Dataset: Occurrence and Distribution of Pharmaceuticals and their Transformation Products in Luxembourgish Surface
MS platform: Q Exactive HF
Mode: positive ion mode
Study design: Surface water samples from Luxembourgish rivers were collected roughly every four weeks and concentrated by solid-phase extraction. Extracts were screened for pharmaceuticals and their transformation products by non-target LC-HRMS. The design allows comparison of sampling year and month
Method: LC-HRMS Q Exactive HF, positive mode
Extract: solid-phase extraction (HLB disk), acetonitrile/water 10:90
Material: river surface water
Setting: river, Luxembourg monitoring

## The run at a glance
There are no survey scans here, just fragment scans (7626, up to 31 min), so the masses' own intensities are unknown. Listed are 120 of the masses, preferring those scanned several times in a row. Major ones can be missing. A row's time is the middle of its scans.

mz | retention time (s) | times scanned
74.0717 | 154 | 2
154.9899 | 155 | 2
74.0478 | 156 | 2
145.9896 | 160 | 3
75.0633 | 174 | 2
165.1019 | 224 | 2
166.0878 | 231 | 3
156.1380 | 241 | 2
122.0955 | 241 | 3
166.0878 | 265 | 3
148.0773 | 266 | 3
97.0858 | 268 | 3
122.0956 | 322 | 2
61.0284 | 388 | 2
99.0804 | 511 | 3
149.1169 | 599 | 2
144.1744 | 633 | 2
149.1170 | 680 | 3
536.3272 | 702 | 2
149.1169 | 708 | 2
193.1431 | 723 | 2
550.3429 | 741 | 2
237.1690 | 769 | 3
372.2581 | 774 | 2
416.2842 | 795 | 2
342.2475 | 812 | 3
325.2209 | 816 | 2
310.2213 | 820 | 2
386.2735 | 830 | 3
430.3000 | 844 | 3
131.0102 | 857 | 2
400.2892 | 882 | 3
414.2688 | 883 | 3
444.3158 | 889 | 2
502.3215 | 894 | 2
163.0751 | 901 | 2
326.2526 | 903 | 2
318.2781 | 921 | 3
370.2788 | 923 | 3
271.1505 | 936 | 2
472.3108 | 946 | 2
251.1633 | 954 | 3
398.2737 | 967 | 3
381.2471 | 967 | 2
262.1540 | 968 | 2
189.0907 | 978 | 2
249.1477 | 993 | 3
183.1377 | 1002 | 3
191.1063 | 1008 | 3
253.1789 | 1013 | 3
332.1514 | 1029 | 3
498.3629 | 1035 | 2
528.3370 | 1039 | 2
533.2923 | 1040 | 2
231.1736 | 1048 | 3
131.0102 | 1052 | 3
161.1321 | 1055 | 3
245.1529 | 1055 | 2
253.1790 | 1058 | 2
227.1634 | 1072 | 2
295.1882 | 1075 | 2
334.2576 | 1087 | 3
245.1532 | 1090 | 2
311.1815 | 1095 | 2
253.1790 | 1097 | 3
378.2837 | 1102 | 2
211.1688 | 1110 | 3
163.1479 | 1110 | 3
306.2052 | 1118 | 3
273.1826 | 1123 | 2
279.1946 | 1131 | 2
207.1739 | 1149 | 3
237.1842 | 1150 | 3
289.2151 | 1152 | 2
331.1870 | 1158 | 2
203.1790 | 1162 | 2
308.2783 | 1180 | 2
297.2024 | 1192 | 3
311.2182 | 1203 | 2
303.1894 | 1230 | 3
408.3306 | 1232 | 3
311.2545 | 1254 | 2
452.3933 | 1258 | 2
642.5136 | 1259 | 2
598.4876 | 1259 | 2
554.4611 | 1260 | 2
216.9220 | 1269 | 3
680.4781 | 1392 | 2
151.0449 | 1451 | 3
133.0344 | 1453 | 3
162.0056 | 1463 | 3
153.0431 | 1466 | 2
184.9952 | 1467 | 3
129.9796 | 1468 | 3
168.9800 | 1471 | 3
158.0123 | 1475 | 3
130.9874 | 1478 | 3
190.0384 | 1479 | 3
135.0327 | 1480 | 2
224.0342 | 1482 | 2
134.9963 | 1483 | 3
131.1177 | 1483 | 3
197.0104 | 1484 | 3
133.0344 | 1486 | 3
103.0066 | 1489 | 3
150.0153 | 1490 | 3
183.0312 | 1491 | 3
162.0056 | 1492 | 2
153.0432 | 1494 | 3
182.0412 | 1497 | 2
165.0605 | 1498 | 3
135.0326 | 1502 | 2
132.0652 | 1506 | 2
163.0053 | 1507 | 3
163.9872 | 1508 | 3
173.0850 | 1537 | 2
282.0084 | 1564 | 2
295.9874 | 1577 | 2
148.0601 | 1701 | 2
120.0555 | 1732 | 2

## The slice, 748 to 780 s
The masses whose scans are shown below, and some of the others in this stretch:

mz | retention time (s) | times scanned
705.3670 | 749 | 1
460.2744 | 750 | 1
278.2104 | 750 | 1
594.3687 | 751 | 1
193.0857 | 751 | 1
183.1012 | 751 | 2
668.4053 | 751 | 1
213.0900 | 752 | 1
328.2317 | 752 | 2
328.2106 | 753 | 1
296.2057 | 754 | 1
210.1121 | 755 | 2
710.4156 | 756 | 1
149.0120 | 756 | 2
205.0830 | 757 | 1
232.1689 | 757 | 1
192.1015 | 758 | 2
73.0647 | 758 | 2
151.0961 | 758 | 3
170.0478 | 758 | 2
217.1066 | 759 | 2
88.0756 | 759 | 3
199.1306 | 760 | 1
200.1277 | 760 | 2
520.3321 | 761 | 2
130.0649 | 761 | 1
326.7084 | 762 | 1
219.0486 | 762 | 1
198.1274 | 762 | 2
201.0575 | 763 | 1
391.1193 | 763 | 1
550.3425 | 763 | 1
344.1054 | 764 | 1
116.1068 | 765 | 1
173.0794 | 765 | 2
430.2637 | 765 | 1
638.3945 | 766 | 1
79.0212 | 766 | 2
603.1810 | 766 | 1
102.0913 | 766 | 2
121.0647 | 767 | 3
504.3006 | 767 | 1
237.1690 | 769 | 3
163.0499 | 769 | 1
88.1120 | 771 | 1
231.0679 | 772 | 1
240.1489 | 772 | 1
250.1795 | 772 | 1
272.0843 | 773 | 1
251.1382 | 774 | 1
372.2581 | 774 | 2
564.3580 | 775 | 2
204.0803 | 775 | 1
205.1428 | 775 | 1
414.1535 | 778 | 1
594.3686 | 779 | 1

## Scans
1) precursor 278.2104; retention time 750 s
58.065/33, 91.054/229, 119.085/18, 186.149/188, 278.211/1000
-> Likely formula C17H28NO2 ([M]+, ion C17H28NO2+).
Assigned peaks: 58.065 C3H8N+; 91.054 C7H7+; 119.085 C9H11+; 186.149 C10H20NO2+ (loss of C7H8); 278.211 C17H28NO2+ precursor
Possible structures (probability): 18% C[N+](C)(CCCCCCCC(=O)O)Cc1ccccc1 as [M]+ (in silico); 4% 10-(benzylamino)decanoic acid, O=C(O)CCCCCCCCCNCc1ccccc1 as [M+H]+; 78% something else

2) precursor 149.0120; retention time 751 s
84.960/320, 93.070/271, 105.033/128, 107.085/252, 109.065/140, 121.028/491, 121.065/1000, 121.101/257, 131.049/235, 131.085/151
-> Not annotated.

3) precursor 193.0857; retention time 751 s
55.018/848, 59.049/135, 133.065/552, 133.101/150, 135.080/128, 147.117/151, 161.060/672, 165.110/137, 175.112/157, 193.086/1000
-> Ion formula C11H13O3+; adduct and structure open.
Assigned peaks: 55.018 C3H3O+; 59.049 C3H7O+; 133.065 C9H9O+ (loss of C2H4O2); 135.080 C9H11O+ (loss of C2H2O2); 161.060 C10H9O2+ (loss of CH4O); 193.086 C11H13O3+ precursor

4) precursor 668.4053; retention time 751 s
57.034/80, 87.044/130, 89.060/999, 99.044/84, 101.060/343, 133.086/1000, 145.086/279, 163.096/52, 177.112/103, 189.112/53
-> Likely formula C28H58O16 ([M+NH4]+, ion C28H62NO16+).
Assigned peaks: 57.034 C3H5O+; 87.044 C4H7O2+; 89.060 C4H9O2+; 99.044 C5H7O2+; 101.060 C5H9O2+; 133.086 C6H13O3+; 145.086 C7H13O3+; 163.096 C7H15O4+; 177.112 C8H17O4+; 189.112 C9H17O4+

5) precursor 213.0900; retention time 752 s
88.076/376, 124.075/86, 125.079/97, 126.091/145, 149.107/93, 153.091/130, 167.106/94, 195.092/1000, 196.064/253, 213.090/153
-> Losses from the precursor: NH3 to 196.064. Low-mass fragments fit 149.107 C9H13N2+, 88.076 C4H10NO+.

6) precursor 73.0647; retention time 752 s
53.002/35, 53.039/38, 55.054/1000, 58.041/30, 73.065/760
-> Likely formula C4H8O ([M+H]+, ion C4H9O+).
Assigned peaks: 55.054 C4H7+ (loss of H2O); 73.065 C4H9O+ precursor
Possible structures for C4H8O [M+H]+ (probability): 47% Butanone, CCC(C)=O; 11% 2-methylpropanal, CC(C)C=O; 42% something else

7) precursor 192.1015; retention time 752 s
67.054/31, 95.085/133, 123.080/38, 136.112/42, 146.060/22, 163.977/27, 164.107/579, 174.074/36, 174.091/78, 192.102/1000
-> Ion formula C11H14NO2+; adduct and structure open.
Assigned peaks: 67.054 C5H7+; 95.085 C7H11+ (loss of C4H3NO2); 123.080 C8H11O+ (loss of C3H3NO); 136.112 C9H14N+ (loss of C2O2); 164.107 C10H14NO+ (loss of CO); 174.091 C11H12NO+ (loss of H2O); 192.102 C11H14NO2+ precursor

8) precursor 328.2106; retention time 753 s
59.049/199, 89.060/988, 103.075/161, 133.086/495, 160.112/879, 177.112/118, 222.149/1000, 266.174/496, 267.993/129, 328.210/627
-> Ion formula C17H30NO5+; adduct and structure open.
Assigned peaks: 59.049 C3H7O+; 103.075 C5H11O2+; 160.112 C11H14N+; 222.149 C13H20NO2+; 266.174 C15H24NO3+ (loss of C2H6O2); 328.210 C17H30NO5+ precursor

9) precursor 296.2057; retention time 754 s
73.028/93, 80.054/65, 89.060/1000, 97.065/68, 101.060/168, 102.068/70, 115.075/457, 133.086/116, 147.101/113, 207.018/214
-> Low-mass fragments fit 89.060 C4H9O2+, 73.028 C3H5O2+. Often a marker: 89.060 (polyethylene glycol unit); isomers are possible. Candidate ion formulas, none certain: C13H30NO6+, score 0.30.

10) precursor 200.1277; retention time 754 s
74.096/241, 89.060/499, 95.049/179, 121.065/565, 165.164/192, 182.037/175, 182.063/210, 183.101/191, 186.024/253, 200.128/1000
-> Ion formula C10H18NO3+; adduct and structure open.

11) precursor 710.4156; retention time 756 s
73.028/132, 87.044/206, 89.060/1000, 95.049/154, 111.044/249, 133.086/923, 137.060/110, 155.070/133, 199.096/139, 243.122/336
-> Low-mass fragments fit 89.060 C4H9O2+, 87.044 C4H7O2+, 73.028 C3H5O2+. Often a marker: 89.060 (polyethylene glycol unit); isomers are possible.

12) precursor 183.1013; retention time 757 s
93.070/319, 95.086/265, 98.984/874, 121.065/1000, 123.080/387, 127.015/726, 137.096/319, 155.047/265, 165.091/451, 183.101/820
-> Losses from the precursor: H2O to 165.091, CH2O2 to 137.096, C2H4O2 to 123.080. Low-mass fragments fit 95.086 C7H11+, 93.070 C7H9+.

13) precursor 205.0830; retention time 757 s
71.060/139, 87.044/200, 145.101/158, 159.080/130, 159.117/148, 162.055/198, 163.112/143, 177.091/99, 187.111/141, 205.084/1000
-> Ion formula C10H14NaO3+; adduct and structure open. This ion alone may not settle the call.

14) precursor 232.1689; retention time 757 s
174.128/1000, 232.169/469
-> Likely formula C15H21NO ([M+H]+, ion C15H22NO+).
Assigned peaks: 174.128 C12H16N+ (loss of C3H6O); 232.169 C15H22NO+ precursor

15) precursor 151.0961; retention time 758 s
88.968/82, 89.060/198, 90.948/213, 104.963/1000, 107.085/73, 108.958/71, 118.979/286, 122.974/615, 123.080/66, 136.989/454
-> Likely formula C6H14O4 ([M+H]+, ion C6H15O4+). Much of the strong signal is not assigned to this ion.

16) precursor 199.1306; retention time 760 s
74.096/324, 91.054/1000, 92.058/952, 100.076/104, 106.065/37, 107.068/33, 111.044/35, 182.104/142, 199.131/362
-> Ion formula C14H16N+; adduct and structure open. The selected precursor is its M+1 isotope peak.

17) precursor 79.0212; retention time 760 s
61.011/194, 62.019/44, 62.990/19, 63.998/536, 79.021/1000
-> C2H6OS, seen as [M+H]+; assigned to Dimethyl sulfoxide, C[S+](C)[O-].
Assigned peaks: 61.011 C2H5S+ (loss of H2O); 79.021 C2H7OS+ precursor
Possible structures for C2H6OS [M+H]+ (probability): 90% Dimethyl sulfoxide, C[S+](C)[O-]; 10% something else

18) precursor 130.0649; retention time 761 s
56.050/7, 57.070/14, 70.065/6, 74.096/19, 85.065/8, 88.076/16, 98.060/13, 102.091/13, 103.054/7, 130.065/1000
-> Best ion formula, uncertain: C9H8N+. This spectrum alone may not be enough to confirm it.

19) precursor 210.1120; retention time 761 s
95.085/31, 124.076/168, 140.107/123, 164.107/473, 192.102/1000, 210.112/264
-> Likely formula C11H15NO3 ([M+H]+, ion C11H16NO3+).
Assigned peaks: 124.076 C7H10NO+ (loss of C4H6O2); 140.107 C8H14NO+ (loss of C3H2O2); 164.107 C10H14NO+ (loss of CH2O2); 192.102 C11H14NO2+ (loss of H2O); 210.112 C11H16NO3+ precursor

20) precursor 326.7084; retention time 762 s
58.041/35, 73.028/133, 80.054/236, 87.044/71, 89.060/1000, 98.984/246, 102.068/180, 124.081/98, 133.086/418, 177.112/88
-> Low-mass fragments fit 89.060 C4H9O2+, 87.044 C4H7O2+, 73.028 C3H5O2+. Often a marker: 89.060 (polyethylene glycol unit); isomers are possible.

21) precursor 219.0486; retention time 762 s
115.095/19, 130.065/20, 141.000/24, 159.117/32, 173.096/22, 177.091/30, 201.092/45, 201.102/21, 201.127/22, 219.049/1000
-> Not annotated.

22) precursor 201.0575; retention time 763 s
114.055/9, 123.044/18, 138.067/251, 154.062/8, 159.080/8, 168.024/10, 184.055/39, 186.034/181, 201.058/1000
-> Likely formula C9H12O3S ([M+H]+, ion C9H13O3S+).
Assigned peaks: 123.044 C7H7O2+ (loss of C2H6OS); 138.067 C8H10O2+•; 184.055 C9H12O2S+•; 186.034 C8H10O3S+•; 201.058 C9H13O3S+ precursor

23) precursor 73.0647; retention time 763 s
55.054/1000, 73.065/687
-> Likely formula C4H8O ([M+H]+, ion C4H9O+). Class: Organooxygen compounds.
Assigned peaks: 55.054 C4H7+ (loss of H2O); 73.065 C4H9O+ precursor
Possible structures for C4H8O [M+H]+ (probability): 47% Butanone, CCC(C)=O; 11% 2-methylpropanal, CC(C)C=O; 42% something else

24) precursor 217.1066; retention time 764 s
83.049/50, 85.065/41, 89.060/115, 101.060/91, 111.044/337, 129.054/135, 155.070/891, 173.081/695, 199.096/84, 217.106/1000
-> Tentatively Lactone G (AA-DEG), O=C1CCCCC(=O)OCCOCCO1 or a related isomer (C10H16O5, [M+H]+).
Assigned peaks: 83.049 C5H7O+; 85.065 C5H9O+; 89.060 C4H9O2+; 101.060 C5H9O2+; 111.044 C6H7O2+; 129.054 C6H9O3+ (loss of C4H8O2); 155.070 C8H11O3+ (loss of C2H6O2); 173.081 C8H13O4+ (loss of C2H4O); 199.096 C10H15O4+ (loss of H2O); 217.106 C10H17O5+ precursor
Possible structures for C10H16O5 [M+H]+ (probability): 47% Lactone G (AA-DEG), O=C1CCCCC(=O)OCCOCCO1; 53% something else

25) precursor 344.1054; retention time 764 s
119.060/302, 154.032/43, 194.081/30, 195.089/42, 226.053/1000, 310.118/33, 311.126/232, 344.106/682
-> Likely formula C17H17N3O3S ([M+H]+, ion C17H18N3O3S+).
Assigned peaks: 119.060 C7H7N2+; 154.032 C7H8NOS+; 226.053 C10H12NO3S+; 311.126 C17H17N3O3+•; 344.106 C17H18N3O3S+ precursor
Possible structures for C17H17N3O3S [M+H]+ (probability): 22% Cc1c(OCCC(=O)O)ccnc1CSc1nc2ccccc2[nH]1 (in silico); 78% something else

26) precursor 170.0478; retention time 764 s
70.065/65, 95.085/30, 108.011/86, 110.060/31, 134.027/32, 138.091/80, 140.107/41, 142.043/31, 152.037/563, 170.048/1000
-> Tentatively 2-(2-hydroxyethylamino)ethanesulfonic acid, O=S(=O)(O)CCNCCO (C4H11NO4S, [M+H]+). This scan alone may not settle the call.
Assigned peaks: 70.065 C4H8N+; 108.011 C2H6NO2S+ (loss of C2H6O2); 134.027 C4H8NO2S+ (loss of 2 H2O); 152.037 C4H10NO3S+ (loss of H2O); 170.048 C4H12NO4S+ precursor
Possible structures for C4H11NO4S [M+H]+ (probability): 70% 2-(2-hydroxyethylamino)ethanesulfonic acid, O=S(=O)(O)CCNCCO; 30% something else

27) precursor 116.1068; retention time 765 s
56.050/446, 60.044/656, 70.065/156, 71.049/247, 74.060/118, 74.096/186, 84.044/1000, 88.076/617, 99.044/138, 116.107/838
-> Ion formula C6H14NO+; adduct and structure open.
Assigned peaks: 56.050 C3H6N+ (loss of C3H8O); 60.044 C2H6NO+ (loss of C4H8); 70.065 C4H8N+ (loss of C2H6O); 71.049 C4H7O+ (loss of C2H7N); 74.060 C3H8NO+ (loss of C3H6); 74.096 C4H12N+ (loss of C2H2O); 88.076 C4H10NO+ (loss of C2H4); 116.107 C6H14NO+ precursor

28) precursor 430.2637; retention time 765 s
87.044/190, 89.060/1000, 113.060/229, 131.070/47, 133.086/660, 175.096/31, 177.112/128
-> Likely formula C18H36O10 ([M+NH4]+, ion C18H40NO10+).
Assigned peaks: 87.044 C4H7O2+; 89.060 C4H9O2+; 113.060 C6H9O2+; 131.070 C6H11O3+; 133.086 C6H13O3+; 177.112 C8H17O4+
Possible structures for C18H36O10 [M+NH4]+ (probability): 8% O=C(O)CCCOCCOCCOCCOCCOCCOCCOCCO (in silico); 8% COC(=O)CCOCCOCCOCCOCCOCCOCCOCCO; 4% O=CCOCCOCCOCCOCCOCCOCCOCCOCCO (in silico); 80% something else

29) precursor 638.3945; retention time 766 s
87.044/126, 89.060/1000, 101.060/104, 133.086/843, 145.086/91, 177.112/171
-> Likely formula C27H56O15 ([M+NH4]+, ion C27H60NO15+).
Assigned peaks: 87.044 C4H7O2+; 89.060 C4H9O2+; 101.060 C5H9O2+; 133.086 C6H13O3+; 145.086 C7H13O3+; 177.112 C8H17O4+
Possible structures for C27H56O15 [M+NH4]+ (probability): 11% OCCOCCOCCOCCOCCOCCOCCOCCOCCOCCOCCOCOCCOCCO; 10% OCCOCCOCCOCCOCCOCCOCC(O)COCCOCCOCCOCCOCCOCCO (in silico); 79% something else

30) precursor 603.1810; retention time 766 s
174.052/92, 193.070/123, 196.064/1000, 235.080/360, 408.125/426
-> Candidate ion formulas, none certain: C28H31N2O13+, score 0.08.

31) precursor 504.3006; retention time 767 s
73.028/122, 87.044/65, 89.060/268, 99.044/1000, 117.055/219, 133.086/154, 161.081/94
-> Likely formula C21H42O12 ([M+NH4]+, ion C21H46NO12+).
Assigned peaks: 73.028 C3H5O2+; 87.044 C4H7O2+; 89.060 C4H9O2+; 99.044 C5H7O2+; 117.055 C5H9O3+; 133.086 C6H13O3+; 161.081 C7H13O4+
Possible structures for C21H42O12 [M+NH4]+ (probability): 26% O=C(O)CCOCCOCCOCCOCCOCCOCCOCCOCCOCCO; 7% O=C(CCOCCOCCOCCOCCOCCOCCOCCOCCO)OCCO (in silico); 67% something else

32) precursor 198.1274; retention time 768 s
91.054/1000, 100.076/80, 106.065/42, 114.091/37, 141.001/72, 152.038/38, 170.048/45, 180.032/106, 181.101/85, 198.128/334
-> Ion formula C14H16N+; adduct and structure open. Class: Benzene and substituted derivatives.
Assigned peaks: 91.054 C7H7+; 106.065 C7H8N+ (loss of C7H8); 181.101 C14H13+ (loss of NH3); 198.128 C14H16N+ precursor

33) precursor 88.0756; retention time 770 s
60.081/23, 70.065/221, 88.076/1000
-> Likely formula C4H9NO ([M+H]+, ion C4H10NO+).
Assigned peaks: 60.081 C3H10N+ (loss of CO); 70.065 C4H8N+ (loss of H2O); 88.076 C4H10NO+ precursor
Possible structures for C4H9NO [M+H]+ (probability): 26% 2-aminobut-3-en-2-ol, C=CC(C)(N)O; 11% 3-amino-2-methylprop-2-en-1-ol, CC(=CN)CO; 8% 3-aminobut-3-en-2-ol, C=C(N)C(C)O; 6% 2-(1-Aziridinyl)ethanol, OCCN1CC1; 49% something else

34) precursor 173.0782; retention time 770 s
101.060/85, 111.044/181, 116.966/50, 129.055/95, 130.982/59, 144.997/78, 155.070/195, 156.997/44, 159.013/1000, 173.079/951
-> Best ion formula, uncertain: C6H14NaO4+. This spectrum alone may not be enough to confirm it.

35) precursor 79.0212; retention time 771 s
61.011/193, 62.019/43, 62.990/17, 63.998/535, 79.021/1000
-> C2H6OS, seen as [M+H]+; assigned to Dimethyl sulfoxide, C[S+](C)[O-].
Assigned peaks: 61.011 C2H5S+ (loss of H2O); 79.021 C2H7OS+ precursor
Possible structures for C2H6OS [M+H]+ (probability): 90% Dimethyl sulfoxide, C[S+](C)[O-]; 10% something else

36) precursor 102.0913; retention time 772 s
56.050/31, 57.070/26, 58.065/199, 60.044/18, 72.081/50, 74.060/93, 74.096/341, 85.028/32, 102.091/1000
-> Ion formula C5H12NO+; adduct and structure open.
Assigned peaks: 56.050 C3H6N+ (loss of C2H6O); 57.070 C4H9+ (loss of CH3NO); 58.065 C3H8N+ (loss of C2H4O); 60.044 C2H6NO+ (loss of C3H6); 72.081 C4H10N+ (loss of CH2O); 74.060 C3H8NO+ (loss of C2H4); 74.096 C4H12N+ (loss of CO); 102.091 C5H12NO+ precursor

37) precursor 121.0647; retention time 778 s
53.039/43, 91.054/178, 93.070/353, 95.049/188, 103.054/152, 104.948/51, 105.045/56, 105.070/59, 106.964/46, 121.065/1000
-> Ion formula C8H9O+; adduct and structure open.
Assigned peaks: 53.039 C4H5+ (loss of C4H4O); 91.054 C7H7+ (loss of CH2O); 93.070 C7H9+ (loss of CO); 95.049 C6H7O+ (loss of C2H2); 103.054 C8H7+ (loss of H2O); 121.065 C8H9O+ precursor

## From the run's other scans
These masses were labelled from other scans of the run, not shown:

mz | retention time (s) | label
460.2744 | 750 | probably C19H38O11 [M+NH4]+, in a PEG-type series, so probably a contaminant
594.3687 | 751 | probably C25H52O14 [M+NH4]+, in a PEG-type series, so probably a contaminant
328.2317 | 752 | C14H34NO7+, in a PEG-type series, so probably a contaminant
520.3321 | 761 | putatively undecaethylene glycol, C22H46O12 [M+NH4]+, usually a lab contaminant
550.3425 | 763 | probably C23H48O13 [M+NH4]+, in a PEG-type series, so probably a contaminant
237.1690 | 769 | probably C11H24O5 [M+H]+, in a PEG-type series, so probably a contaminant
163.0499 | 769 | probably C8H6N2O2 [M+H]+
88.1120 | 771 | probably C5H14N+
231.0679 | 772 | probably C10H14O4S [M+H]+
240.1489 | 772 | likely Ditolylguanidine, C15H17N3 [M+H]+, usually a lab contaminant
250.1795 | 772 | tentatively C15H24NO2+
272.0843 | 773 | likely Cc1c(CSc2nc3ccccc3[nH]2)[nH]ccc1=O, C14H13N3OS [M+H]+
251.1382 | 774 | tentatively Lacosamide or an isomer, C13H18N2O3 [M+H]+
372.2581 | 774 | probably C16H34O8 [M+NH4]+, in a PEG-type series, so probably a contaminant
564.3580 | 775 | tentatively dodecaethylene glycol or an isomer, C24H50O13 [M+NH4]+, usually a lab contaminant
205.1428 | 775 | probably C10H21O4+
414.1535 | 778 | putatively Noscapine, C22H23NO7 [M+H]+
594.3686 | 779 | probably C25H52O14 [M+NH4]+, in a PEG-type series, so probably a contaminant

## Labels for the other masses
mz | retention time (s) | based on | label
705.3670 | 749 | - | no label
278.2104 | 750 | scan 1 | probably C17H28NO2 [M]+
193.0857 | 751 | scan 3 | C11H13O3+
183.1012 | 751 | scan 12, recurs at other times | no label (perhaps background, or a peak's tail)
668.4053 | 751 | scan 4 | probably C28H58O16 [M+NH4]+, in a PEG-type series, so probably a contaminant
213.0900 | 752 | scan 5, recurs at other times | no label (perhaps background, or a peak's tail)
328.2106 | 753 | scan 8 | C17H30NO5+
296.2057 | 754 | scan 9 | no label
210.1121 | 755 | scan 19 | probably C11H15NO3 [M+H]+
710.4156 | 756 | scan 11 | no label
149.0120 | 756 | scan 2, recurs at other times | no label (perhaps background, or a peak's tail)
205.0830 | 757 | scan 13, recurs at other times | probably C10H14NaO3+ (perhaps background, or a peak's tail)
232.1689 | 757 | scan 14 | probably C15H21NO [M+H]+
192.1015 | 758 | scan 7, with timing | probably [M+H-H2O]+ of the molecule that gives 210.1121 (C11H15NO3)
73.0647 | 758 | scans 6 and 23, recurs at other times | probably C4H8O [M+H]+ (perhaps background, or a peak's tail)
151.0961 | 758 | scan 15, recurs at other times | probably C6H14O4 [M+H]+ (the spectrum may be mixed) (perhaps background, or a peak's tail)
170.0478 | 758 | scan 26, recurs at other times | tentatively 2-(2-hydroxyethylamino)ethanesulfonic acid, C4H11NO4S [M+H]+ (perhaps background, or a peak's tail)
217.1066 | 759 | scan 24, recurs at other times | tentatively Lactone G (AA-DEG) or an isomer, C10H16O5 [M+H]+, usually a lab contaminant (perhaps background, or a peak's tail)
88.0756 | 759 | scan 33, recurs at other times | probably C4H9NO [M+H]+ (perhaps background, or a peak's tail)
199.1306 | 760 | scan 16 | perhaps an isotope peak of C14H16N+
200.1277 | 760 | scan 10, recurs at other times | probably C10H18NO3+ (perhaps background, or a peak's tail)
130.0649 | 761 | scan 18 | tentatively C9H8N+
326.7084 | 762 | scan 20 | no label
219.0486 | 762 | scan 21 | no label
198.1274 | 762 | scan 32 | C14H16N+
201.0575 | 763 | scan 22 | probably C9H12O3S [M+H]+
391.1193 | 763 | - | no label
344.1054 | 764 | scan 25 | probably C17H17N3O3S [M+H]+
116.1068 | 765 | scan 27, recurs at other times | C6H14NO+ (perhaps background, or a peak's tail)
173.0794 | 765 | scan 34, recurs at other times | tentatively C6H14NaO4+ (perhaps background, or a peak's tail)
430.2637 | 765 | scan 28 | probably C18H36O10 [M+NH4]+, in a PEG-type series, so probably a contaminant
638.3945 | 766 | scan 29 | probably C27H56O15 [M+NH4]+, in a PEG-type series, so probably a contaminant
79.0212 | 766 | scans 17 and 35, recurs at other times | Dimethyl sulfoxide, C2H6OS [M+H]+, usually a lab contaminant (perhaps background, or a peak's tail)
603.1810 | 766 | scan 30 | no label
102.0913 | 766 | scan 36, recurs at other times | C5H12NO+ (perhaps background, or a peak's tail)
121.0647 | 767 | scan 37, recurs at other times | C8H9O+ (perhaps background, or a peak's tail)
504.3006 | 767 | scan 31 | probably C21H42O12 [M+NH4]+, in a PEG-type series, so probably a contaminant
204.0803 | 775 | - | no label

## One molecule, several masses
- At 755 s, 2 masses probably come from one molecule, C11H15NO3: 210.1121 [M+H]+ and 192.1015 [M+H-H2O]+.